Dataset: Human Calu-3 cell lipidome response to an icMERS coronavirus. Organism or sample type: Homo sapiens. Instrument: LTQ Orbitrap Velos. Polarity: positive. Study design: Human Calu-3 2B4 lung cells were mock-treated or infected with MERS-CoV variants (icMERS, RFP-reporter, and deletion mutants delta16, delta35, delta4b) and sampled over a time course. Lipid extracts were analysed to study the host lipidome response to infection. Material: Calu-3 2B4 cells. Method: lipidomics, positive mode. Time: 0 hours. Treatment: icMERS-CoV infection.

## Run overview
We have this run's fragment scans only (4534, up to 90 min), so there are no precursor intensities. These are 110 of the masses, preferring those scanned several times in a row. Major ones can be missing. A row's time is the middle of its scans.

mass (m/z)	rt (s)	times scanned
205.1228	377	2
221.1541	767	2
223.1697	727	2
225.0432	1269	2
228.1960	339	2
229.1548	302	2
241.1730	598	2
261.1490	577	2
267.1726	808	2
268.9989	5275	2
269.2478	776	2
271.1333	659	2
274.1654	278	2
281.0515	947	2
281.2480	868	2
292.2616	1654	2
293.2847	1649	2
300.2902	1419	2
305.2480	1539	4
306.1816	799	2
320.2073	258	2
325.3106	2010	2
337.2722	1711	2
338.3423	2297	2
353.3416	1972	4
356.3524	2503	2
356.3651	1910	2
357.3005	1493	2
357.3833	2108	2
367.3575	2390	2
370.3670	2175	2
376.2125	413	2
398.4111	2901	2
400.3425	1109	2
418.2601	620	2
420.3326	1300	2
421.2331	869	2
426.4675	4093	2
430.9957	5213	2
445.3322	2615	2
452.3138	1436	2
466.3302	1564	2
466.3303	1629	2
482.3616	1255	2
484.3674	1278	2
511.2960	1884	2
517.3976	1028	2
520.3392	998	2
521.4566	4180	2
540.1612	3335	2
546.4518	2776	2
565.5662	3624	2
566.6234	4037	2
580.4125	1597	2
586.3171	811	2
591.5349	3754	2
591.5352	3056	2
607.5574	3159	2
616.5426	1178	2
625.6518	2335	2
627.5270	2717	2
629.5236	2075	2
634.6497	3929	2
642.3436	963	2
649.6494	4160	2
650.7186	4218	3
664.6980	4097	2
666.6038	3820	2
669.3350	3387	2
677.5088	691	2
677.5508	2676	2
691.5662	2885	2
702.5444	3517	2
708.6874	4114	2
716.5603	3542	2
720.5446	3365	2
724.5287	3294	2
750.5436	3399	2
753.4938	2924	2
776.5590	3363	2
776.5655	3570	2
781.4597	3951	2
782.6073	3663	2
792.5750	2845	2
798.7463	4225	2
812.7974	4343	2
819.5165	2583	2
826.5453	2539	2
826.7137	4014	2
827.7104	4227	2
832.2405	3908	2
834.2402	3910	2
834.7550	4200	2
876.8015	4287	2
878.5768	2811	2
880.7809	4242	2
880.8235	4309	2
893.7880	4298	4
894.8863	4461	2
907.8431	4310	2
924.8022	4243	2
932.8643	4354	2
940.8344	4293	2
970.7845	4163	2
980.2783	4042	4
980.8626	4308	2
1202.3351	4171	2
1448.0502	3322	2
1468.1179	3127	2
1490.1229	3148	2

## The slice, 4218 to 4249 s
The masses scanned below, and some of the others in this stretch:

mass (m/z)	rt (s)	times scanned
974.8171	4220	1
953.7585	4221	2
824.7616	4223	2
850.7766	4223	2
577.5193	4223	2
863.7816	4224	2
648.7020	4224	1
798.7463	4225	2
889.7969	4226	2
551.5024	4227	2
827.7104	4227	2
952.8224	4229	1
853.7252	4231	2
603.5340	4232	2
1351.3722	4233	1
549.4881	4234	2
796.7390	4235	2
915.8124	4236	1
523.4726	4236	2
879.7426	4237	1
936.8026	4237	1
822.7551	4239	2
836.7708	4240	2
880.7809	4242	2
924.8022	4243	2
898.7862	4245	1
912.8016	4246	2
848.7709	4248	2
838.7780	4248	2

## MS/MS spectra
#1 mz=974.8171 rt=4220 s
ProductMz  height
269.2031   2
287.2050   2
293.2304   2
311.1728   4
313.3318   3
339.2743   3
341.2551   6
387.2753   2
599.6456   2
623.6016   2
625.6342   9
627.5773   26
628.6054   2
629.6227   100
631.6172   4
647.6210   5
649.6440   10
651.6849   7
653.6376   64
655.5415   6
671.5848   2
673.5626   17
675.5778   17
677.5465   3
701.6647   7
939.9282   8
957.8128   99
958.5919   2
The ion is C63H108NO6+. Confidence 0.92. Class: Glycerolipids.

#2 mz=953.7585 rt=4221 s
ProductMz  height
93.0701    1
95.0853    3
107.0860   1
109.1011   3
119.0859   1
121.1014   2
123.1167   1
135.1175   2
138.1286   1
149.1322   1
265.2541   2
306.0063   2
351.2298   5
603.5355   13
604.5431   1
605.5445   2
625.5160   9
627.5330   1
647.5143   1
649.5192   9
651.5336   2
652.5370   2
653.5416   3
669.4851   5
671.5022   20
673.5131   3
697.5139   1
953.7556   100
Ion formula probably C61H102NaO6+.

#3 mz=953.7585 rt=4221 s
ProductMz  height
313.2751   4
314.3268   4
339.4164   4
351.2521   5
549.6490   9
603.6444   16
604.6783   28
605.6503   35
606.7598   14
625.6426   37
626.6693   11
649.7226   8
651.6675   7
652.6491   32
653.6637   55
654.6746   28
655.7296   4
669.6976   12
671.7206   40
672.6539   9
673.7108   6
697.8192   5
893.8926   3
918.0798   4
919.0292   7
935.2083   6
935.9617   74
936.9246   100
The ion is C61H102NaO6+. A better scan would help confirm this.

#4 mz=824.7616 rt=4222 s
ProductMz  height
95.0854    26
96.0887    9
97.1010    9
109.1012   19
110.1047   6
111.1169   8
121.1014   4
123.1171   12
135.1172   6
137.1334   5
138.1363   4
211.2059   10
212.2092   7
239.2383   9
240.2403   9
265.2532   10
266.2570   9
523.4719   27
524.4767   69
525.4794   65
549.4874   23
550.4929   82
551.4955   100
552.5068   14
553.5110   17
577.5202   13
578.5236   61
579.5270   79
Ion formula probably C51H100NO6+. What was isolated is the M+2 isotope of that ion.

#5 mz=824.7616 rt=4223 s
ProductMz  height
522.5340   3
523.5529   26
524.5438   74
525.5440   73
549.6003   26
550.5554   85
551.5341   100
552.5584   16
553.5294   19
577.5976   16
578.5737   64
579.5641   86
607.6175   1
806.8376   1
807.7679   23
Ion formula probably C51H100NO6+. What was isolated is the M+2 isotope of that ion.

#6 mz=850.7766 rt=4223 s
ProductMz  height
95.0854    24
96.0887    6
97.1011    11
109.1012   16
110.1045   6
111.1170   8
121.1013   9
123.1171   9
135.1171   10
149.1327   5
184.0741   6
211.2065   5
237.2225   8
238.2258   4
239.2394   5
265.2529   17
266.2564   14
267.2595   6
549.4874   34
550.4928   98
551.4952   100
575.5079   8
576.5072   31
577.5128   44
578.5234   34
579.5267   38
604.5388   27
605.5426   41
Ion formula probably C53H102NO6+. What was isolated is the M+2 isotope of that ion.

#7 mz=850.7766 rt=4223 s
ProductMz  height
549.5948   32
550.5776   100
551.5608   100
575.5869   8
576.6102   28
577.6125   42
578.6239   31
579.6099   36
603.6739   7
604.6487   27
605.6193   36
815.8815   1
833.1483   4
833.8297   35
Ion formula probably C53H102NO6+. What was isolated is the M+2 isotope of that ion.

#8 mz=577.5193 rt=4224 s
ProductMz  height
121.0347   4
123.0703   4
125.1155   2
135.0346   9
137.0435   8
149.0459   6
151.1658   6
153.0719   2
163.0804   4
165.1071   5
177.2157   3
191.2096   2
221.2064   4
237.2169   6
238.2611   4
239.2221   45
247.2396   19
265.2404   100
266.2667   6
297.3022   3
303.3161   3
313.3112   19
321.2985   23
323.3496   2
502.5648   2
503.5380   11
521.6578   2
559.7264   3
Ion formula probably C37H69O4+. A better scan would help confirm this.

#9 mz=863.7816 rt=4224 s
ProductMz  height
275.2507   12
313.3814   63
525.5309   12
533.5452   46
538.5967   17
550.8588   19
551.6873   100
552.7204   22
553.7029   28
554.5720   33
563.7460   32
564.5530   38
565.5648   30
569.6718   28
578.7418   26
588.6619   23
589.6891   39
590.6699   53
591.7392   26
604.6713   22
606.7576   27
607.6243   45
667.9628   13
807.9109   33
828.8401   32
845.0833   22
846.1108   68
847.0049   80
Ion formula probably C53H103N2O6+. This ion alone may not settle the call.

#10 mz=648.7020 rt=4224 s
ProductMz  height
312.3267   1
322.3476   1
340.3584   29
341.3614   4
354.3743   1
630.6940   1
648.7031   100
Tentatively N-docosyldocosanamide, CCCCCCCCCCCCCCCCCCCCCCNC(=O)CCCCCCCCCCCCCCCCCCCCC or a related isomer (C44H89NO, [M+H]+). Confidence 0.51.

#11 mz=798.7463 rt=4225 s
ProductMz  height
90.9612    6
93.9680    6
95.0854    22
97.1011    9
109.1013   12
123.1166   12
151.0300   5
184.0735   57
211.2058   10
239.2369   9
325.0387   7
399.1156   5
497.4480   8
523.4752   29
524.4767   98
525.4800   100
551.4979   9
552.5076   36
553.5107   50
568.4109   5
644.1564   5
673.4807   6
Low-mass fragments fit 123.1166 C9H15+, 109.1013 C8H13+, 97.1011 C7H13+, 95.0854 C7H11+.

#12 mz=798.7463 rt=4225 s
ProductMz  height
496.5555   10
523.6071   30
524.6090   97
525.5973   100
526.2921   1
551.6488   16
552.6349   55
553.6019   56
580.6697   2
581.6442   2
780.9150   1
Ion formula probably C49H98NO6+. What was isolated is the M+2 isotope of that ion.

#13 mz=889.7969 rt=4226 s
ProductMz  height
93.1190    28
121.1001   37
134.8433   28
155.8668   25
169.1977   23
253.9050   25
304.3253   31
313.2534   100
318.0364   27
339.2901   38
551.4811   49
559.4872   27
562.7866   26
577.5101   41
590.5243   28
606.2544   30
Ion formula probably C55H105N2O6+. This ion alone may not settle the call.

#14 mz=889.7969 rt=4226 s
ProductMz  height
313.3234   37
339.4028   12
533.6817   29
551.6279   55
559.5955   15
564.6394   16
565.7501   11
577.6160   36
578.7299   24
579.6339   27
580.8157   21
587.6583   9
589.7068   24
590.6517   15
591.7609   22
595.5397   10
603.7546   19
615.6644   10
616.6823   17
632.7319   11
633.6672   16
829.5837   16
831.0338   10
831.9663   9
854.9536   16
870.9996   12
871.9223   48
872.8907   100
Ion formula probably C55H105N2O6+. This ion alone may not settle the call.

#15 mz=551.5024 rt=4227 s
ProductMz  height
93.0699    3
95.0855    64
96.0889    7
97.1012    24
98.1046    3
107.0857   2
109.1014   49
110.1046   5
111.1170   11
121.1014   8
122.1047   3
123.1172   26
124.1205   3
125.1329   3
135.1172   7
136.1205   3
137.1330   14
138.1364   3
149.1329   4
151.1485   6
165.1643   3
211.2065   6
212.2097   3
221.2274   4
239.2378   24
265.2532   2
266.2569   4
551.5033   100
Ion formula probably C35H67O4+. A better scan would help confirm this. Confidence 0.78.

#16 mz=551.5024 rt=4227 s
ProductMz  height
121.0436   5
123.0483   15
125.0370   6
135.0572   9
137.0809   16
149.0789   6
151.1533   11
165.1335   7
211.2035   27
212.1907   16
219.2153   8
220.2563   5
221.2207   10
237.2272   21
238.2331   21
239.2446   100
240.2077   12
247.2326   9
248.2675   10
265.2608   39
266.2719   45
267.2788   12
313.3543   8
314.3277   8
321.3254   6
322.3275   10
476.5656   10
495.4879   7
Ion formula probably C35H67O4+. A better scan would help confirm this.

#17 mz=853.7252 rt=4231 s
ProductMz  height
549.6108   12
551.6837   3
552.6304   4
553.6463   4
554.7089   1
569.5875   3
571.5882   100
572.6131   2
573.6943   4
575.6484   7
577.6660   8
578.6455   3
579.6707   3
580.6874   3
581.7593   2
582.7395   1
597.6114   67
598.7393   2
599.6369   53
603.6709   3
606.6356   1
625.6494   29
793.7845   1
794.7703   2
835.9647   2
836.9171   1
The ion is C53H98NaO6+. A better scan would help confirm this.

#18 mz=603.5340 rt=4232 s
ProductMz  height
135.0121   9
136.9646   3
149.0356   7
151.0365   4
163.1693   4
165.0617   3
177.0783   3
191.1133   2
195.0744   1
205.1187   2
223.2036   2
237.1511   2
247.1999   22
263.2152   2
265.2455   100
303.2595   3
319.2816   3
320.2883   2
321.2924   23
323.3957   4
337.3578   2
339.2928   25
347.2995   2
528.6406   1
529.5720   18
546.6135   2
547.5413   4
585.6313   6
Ion formula probably C39H71O4+. A better scan would help confirm this. Much of the strong signal is not assigned to this ion.

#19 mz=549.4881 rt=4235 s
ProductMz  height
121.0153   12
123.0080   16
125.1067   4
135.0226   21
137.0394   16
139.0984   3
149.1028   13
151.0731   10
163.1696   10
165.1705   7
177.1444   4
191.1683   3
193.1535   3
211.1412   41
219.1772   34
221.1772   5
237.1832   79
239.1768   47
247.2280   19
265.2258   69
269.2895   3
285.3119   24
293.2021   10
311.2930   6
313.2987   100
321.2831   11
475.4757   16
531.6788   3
The ion is C35H65O4+. A better scan would help confirm this.

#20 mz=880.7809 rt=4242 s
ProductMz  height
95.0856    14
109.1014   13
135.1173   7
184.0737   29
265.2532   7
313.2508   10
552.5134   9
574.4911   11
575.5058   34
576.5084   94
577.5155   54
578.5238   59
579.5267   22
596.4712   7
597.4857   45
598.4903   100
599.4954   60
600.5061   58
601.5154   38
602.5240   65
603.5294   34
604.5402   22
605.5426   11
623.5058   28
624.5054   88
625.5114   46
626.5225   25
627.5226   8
Low-mass fragments fit 135.1173 C10H15+, 109.1014 C8H13+, 95.0856 C7H11+.

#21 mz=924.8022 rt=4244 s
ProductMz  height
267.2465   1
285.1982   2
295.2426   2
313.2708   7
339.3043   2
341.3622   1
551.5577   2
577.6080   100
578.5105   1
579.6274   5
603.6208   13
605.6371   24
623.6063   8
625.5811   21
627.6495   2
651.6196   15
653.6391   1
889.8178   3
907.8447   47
The ion is C59H106NO6+. A better scan would help confirm this.

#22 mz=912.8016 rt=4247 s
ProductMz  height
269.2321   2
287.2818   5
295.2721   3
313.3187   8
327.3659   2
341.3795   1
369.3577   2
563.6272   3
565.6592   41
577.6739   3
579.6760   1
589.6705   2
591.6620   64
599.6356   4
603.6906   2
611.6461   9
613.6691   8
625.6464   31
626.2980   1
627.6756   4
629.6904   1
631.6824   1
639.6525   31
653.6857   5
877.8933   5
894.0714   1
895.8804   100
Ion formula probably C58H106NO6+.

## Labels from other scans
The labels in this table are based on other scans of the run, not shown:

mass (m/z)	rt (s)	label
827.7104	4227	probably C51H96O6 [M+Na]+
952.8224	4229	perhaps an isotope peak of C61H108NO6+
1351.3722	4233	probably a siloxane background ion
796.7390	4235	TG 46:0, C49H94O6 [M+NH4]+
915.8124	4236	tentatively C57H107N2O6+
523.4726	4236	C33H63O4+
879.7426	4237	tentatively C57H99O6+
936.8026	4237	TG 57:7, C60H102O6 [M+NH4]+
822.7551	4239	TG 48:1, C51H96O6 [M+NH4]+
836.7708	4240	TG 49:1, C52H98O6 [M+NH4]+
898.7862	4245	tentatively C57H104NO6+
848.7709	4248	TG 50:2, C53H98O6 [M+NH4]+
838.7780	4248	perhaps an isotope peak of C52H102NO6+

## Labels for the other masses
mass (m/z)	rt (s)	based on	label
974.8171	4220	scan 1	C63H108NO6+
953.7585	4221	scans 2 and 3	tentatively C61H102NaO6+
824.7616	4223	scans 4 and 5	perhaps an isotope peak of C51H100NO6+
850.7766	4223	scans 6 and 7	perhaps an isotope peak of C53H102NO6+
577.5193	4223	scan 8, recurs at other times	tentatively C37H69O4+ (perhaps background, or a peak's tail)
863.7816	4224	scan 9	tentatively C53H103N2O6+
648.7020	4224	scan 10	tentatively N-docosyldocosanamide or an isomer, C44H89NO [M+H]+
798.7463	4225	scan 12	perhaps an isotope peak of C49H98NO6+
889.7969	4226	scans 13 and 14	tentatively C55H105N2O6+
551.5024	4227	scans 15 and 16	tentatively C35H67O4+
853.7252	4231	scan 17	probably C53H98NaO6+
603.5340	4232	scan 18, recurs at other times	tentatively C39H71O4+ (the spectrum may be mixed) (perhaps background, or a peak's tail)
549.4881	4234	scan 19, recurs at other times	probably C35H65O4+ (perhaps background, or a peak's tail)
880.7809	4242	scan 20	unknown
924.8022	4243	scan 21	probably C59H106NO6+
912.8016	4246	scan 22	tentatively C58H106NO6+